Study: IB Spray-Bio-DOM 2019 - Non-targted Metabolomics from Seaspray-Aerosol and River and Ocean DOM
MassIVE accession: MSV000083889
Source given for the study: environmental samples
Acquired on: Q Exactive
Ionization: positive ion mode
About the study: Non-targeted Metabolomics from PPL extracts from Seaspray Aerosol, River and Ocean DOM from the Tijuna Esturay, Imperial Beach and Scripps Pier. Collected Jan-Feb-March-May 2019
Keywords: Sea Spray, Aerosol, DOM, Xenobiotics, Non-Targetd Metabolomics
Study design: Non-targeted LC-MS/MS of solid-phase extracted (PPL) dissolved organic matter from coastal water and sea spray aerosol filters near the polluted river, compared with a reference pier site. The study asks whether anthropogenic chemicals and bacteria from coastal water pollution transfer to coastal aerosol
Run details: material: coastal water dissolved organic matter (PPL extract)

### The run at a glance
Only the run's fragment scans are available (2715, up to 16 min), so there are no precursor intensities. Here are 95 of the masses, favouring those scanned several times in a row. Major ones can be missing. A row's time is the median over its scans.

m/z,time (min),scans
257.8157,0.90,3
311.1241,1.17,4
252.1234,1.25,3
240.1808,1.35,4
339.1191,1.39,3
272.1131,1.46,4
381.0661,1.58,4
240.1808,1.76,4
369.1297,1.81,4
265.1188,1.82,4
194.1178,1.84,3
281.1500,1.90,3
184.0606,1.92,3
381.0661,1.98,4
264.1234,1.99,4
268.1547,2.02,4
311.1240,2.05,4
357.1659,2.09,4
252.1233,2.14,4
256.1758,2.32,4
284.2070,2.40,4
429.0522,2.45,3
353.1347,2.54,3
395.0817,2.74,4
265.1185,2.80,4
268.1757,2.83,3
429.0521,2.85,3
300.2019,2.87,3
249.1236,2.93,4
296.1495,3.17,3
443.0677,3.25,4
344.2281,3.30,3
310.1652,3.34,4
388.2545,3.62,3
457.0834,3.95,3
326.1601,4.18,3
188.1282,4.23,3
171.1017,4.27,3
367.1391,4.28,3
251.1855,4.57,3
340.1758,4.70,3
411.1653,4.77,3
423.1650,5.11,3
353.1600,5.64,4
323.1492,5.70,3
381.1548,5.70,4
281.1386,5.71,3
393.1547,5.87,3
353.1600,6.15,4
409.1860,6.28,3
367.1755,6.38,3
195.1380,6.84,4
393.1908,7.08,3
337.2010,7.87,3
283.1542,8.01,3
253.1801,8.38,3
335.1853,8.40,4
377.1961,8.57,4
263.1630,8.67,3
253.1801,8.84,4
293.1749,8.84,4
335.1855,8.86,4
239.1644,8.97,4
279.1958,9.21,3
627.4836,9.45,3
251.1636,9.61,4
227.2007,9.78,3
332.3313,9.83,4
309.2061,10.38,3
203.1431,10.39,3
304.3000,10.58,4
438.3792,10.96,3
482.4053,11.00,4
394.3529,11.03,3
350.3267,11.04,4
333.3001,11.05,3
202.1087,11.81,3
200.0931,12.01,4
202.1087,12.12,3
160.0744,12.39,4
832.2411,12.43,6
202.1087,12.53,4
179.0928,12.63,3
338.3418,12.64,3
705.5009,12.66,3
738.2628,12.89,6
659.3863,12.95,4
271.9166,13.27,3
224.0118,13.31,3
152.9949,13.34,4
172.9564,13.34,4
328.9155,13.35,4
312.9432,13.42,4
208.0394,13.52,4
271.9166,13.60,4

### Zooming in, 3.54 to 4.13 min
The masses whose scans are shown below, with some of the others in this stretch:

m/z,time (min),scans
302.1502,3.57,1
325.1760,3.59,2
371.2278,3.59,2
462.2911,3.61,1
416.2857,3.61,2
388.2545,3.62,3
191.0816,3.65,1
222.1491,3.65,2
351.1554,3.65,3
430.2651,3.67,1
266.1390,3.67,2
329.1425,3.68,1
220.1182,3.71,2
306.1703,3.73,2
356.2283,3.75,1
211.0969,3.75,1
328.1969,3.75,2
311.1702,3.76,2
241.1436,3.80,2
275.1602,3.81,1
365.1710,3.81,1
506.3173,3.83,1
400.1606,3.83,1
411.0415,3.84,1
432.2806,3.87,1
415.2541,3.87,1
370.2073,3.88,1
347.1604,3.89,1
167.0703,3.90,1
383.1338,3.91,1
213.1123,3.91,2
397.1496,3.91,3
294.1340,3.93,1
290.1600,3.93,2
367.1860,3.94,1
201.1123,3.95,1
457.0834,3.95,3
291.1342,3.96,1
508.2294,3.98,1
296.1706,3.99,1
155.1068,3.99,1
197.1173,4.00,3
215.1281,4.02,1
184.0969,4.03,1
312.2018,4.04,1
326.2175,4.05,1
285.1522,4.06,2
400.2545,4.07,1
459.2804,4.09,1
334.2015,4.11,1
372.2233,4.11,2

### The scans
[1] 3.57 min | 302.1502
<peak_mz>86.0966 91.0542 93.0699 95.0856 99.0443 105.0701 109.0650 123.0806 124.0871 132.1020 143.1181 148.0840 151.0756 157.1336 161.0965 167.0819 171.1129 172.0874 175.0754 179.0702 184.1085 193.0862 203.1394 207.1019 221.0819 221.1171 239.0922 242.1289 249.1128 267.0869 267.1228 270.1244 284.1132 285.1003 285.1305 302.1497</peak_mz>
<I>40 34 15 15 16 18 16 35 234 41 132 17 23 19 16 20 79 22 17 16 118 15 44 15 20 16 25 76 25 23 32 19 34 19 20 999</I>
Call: Mass differences fit C2H4O2 to 242.1289. Ion formula probably C16H20N3O3+. The call may need more than this one scan. (p = 0.60).
Chance of each structure for C16H19N3O3 [M+H]+: prolyltryptophan, O=C(O)C(Cc1c[nH]c2ccccc12)NC(=O)C1CCCN1 0.38; something else 0.62

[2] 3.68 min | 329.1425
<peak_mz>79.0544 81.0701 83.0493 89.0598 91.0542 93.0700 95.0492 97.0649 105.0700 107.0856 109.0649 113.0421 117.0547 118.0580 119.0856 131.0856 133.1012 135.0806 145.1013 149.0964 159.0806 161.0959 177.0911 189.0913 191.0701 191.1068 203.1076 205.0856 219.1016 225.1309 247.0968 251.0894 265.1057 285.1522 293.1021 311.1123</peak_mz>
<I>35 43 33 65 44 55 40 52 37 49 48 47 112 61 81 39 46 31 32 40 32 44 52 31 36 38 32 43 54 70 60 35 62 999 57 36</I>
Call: Mass differences fit CO2 to 285.1522. Ion formula probably C15H22NO7+. What was isolated is the M+1 isotope of that ion.

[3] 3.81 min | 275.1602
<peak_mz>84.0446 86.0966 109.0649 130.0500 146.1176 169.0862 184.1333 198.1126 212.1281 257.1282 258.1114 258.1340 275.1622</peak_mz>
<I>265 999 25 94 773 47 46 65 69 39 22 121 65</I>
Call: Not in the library, but it fragments like gamma-Glutamylleucine (CC(C)CC(NC(=O)CCC(N)C(=O)O)C(=O)O) offset by +14.0157 = +CH2. 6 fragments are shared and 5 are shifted. Likely C12H22N2O5, observed as [M+H]+. Reads as one more CH2 (methylated form or homolog).

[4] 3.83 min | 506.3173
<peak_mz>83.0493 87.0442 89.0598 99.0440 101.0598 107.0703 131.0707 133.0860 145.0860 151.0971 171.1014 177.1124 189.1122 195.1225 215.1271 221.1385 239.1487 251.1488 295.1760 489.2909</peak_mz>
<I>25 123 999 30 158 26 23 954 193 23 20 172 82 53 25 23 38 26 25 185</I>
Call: Likely formula C21H44O12 ([M+NH4]+, ion C21H48NO12+). (p = 0.99).
Chance of each structure for C21H44O12 [M+NH4]+: OCCOCCOCCOCCOCCOCC(O)COCCOCCOCCOCCO (in silico) 0.06; OCCOCCOCCOCCOCCOCCOCC(O)COCCOCCOCCO (in silico) 0.06; something else 0.88

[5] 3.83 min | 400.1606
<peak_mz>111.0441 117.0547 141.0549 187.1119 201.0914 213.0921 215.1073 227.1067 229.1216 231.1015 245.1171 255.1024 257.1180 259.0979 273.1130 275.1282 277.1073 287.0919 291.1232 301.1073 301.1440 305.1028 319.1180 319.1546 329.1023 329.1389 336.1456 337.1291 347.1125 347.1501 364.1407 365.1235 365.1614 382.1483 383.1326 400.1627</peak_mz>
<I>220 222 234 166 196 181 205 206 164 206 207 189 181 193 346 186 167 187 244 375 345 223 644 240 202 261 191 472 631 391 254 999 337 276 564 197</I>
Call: Assigned product ions: 365.1235 C18H21O8+, 347.1125 C18H19O7+, 337.1291 C17H21O7+, 319.1180 C17H19O6+. Likely formula C18H22O9 ([M+NH4]+, ion C18H26NO9+). (p = 0.96)

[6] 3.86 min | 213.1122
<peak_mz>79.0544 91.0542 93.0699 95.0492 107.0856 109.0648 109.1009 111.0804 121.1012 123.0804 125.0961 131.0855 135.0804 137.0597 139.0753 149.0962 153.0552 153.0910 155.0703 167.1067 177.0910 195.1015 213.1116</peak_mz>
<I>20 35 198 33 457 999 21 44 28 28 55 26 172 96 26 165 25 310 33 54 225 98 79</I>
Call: Peaks explained: 153.0910 C9H13O2+, 109.0648 C7H9O+, 107.0856 C8H11+. The ion is C11H17O4+. (p = 1.00)

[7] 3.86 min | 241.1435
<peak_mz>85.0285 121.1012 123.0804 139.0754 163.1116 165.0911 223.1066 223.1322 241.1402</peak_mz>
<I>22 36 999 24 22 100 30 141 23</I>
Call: Assigned product ions: 223.1322 C13H19O3+, 165.0911 C10H13O2+. Likely formula C13H20O4 ([M+H]+, ion C13H21O4+). (p = 0.95)

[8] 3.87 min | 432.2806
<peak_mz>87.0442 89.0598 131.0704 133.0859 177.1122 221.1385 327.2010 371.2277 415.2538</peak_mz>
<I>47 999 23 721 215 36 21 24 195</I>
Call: Mass differences fit NH3 to 415.2538. [M+NH4]+ of C18H38O10, probably Nonaethylene glycol, OCCOCCOCCOCCOCCOCCOCCOCCOCCO. (p = 0.72). Class: Organooxygen compounds.
Chance of each structure for C18H38O10 [M+NH4]+: Nonaethylene glycol, OCCOCCOCCOCCOCCOCCOCCOCCOCCO 0.72; something else 0.28

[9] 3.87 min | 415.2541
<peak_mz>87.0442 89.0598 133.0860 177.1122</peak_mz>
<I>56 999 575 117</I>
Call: Comes out with scan 8, and together they fit one molecule, C18H38O10, as [M+NH4]+ there and [M+H]+ here. Fragment formulas: 177.1122 C8H17O4+, 133.0860 C6H13O3+, 89.0598 C4H9O2+, 87.0442 C4H7O2+. [M+H]+ of C18H38O10. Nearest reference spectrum Nonaethylene glycol, OCCOCCOCCOCCOCCOCCOCCOCCOCCO; the fit is partial, so an isomer is as likely. (Organooxygen compounds)

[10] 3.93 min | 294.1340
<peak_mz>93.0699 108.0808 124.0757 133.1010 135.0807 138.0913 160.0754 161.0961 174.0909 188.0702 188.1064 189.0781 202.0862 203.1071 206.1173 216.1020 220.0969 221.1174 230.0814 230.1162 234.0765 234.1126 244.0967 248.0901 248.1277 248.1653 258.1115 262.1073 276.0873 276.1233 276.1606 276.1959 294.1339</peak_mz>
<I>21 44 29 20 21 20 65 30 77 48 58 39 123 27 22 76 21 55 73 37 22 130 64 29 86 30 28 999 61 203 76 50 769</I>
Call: Likely formula C15H19NO5 ([M+H]+, ion C15H20NO5+). (p = 0.89)

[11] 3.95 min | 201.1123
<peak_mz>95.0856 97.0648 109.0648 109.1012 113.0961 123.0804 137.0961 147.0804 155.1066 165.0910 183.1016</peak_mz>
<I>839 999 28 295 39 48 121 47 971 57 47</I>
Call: Assigned ions: 155.1066 C9H15O2+, 109.1012 C8H13+, 97.0648 C6H9O+, 95.0856 C7H11+. Likely formula C10H16O4 ([M+H]+, ion C10H17O4+). (p = 0.82)

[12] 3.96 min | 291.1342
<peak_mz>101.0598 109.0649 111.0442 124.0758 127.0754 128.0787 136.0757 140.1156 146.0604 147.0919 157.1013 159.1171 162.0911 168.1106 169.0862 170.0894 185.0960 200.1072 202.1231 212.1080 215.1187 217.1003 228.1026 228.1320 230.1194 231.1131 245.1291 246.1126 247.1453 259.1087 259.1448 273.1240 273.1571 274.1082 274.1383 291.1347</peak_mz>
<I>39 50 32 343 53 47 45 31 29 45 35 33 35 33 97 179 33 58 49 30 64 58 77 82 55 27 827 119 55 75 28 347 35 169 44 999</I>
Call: Peaks explained: 274.1082 C15H16NO4+, 273.1240 C15H17N2O3+, 246.1126 C14H16NO3+, 245.1291 C14H17N2O2+, 169.0862 C9H13O3+, 124.0758 C7H10NO+. The ion is C15H19N2O4+. (p = 1.00)

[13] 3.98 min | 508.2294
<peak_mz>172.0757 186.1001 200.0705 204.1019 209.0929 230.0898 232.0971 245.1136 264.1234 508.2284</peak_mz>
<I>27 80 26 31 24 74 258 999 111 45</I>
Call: Tentative formulas, best first: C24H34N3O9+ 0.47. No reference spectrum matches.

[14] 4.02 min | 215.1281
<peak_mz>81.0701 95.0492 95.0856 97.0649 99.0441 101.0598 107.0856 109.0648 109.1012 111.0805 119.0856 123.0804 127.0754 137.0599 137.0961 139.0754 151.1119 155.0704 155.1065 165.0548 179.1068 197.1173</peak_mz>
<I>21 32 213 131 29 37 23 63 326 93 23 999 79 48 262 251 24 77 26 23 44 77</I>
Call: The ion is C11H19O4+. This ion alone may not settle the call. (p = 0.97)

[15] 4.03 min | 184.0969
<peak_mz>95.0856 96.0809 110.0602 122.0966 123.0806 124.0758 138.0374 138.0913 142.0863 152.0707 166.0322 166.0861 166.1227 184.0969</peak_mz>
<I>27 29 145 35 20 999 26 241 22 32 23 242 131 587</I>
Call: The ion is C9H14NO3+. (p = 1.00)

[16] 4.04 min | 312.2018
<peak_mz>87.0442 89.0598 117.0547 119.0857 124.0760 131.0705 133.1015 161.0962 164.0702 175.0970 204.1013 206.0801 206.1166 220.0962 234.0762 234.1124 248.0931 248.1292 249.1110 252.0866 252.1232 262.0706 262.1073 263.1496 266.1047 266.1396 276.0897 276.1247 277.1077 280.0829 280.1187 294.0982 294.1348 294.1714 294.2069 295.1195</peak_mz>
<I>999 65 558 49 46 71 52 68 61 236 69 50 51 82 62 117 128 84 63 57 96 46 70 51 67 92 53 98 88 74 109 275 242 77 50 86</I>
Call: Likely formula C13H26O7 ([M+NH4]+, ion C13H30NO7+). (p = 0.93)

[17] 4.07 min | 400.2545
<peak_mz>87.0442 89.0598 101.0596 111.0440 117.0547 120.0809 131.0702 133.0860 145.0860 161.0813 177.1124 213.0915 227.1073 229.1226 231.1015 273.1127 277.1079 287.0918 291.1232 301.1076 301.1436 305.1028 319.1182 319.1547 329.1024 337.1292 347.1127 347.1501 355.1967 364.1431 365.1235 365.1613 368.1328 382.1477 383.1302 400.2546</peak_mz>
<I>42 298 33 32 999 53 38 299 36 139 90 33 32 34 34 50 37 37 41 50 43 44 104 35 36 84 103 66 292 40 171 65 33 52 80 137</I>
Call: Likely formula C17H34O9 ([M+NH4]+, ion C17H38NO9+). (p = 0.98). Class: Carboxylic acids and derivatives.
Chance of each structure for C17H34O9 [M+NH4]+: CCOC(=O)CCOCCOCCOCCOCCOCCOCCO 0.44; CCOCCOCCOCCOCCOCCOCCOCC(=O)OC 0.03; something else 0.53

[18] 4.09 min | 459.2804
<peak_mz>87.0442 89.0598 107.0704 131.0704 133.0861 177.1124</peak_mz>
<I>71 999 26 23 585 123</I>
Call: Fragments: 177.1124 C8H17O4+, 133.0861 C6H13O3+, 89.0598 C4H9O2+. The ion is C20H43O11+. (p = 0.99) Class: Organooxygen compounds.

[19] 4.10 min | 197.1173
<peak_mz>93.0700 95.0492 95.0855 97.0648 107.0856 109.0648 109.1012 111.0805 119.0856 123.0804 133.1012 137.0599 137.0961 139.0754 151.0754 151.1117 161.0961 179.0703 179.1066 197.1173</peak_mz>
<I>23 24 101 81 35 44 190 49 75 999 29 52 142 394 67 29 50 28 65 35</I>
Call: Fragments: 139.0754 C8H11O2+, 109.1012 C8H13+. The ion is C11H17O3+. (p = 0.99)

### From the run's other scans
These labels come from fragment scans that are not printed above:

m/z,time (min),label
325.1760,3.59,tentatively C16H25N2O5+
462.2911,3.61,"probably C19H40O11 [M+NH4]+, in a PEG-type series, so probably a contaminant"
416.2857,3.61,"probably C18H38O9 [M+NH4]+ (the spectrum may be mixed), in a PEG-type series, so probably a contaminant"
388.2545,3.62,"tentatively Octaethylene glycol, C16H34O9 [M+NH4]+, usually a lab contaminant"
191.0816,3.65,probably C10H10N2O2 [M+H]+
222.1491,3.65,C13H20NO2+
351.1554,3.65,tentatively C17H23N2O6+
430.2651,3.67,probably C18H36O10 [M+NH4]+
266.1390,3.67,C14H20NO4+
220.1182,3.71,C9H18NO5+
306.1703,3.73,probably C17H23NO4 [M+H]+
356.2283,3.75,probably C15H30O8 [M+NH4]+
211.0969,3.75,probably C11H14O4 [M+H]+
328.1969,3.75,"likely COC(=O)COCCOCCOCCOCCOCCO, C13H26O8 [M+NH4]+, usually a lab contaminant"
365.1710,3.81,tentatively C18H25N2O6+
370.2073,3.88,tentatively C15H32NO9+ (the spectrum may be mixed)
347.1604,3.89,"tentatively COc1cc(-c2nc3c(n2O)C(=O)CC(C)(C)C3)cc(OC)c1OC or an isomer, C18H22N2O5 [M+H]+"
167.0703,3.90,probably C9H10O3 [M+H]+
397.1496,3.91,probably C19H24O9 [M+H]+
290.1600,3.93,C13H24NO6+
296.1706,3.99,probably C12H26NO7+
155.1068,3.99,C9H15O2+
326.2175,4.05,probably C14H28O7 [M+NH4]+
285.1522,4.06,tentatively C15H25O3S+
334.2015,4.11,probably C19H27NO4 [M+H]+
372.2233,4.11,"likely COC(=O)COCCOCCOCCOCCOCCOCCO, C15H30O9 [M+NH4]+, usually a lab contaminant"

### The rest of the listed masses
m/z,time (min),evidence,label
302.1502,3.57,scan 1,tentatively C16H20N3O3+
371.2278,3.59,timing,"probably [M+H]+ of the molecule that gives 388.2545 (tentatively Octaethylene glycol), usually a lab contaminant"
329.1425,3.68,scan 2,perhaps an isotope peak of C15H22NO7+
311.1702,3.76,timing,"probably [M+H]+ of the molecule that gives 328.1969 (likely COC(=O)COCCOCCOCCOCCOCCO), usually a lab contaminant"
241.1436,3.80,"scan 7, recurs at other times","probably C13H20O4 [M+H]+ (perhaps background, or a peak's tail)"
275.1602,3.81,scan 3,probably C12H22N2O5 [M+H]+
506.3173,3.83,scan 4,"probably C21H44O12 [M+NH4]+, in a PEG-type series, so probably a contaminant"
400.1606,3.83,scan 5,probably C18H22O9 [M+NH4]+
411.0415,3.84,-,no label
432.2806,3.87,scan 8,"likely Nonaethylene glycol, C18H38O10 [M+NH4]+, usually a lab contaminant"
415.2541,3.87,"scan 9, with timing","probably [M+H]+ of the molecule that gives 432.2806 (likely Nonaethylene glycol), usually a lab contaminant"
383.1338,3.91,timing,probably [M+H]+ of the molecule that gives 400.1606 (C18H22O9)
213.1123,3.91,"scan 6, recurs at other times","C11H17O4+ (perhaps background, or a peak's tail)"
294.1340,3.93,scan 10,probably C15H19NO5 [M+H]+
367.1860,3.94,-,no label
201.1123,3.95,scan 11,probably C10H16O4 [M+H]+
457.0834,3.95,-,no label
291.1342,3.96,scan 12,C15H19N2O4+
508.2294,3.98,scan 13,no label
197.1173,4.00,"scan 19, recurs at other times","C11H17O3+ (perhaps background, or a peak's tail)"
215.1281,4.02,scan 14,probably C11H19O4+
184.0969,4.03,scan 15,C9H14NO3+
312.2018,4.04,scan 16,probably C13H26O7 [M+NH4]+
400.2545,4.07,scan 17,probably C17H34O9 [M+NH4]+
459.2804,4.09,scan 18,"C20H43O11+, in a PEG-type series, so probably a contaminant"

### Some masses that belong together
- At 3.62 min, 2 masses probably come from one molecule, tentatively Octaethylene glycol (C16H34O9), usually a lab contaminant: 388.2545 [M+NH4]+ and 371.2278 [M+H]+.
- At 3.75 min, 2 masses probably come from one molecule, likely COC(=O)COCCOCCOCCOCCOCCO (C13H26O8), usually a lab contaminant: 328.1969 [M+NH4]+ and 311.1702 [M+H]+.
- At 3.83 min, 2 masses probably come from one molecule, C18H22O9: 400.1606 [M+NH4]+ and 383.1338 [M+H]+.
- At 3.87 min, 2 masses probably come from one molecule, likely Nonaethylene glycol (C18H38O10), usually a lab contaminant: 432.2806 [M+NH4]+ and 415.2541 [M+H]+.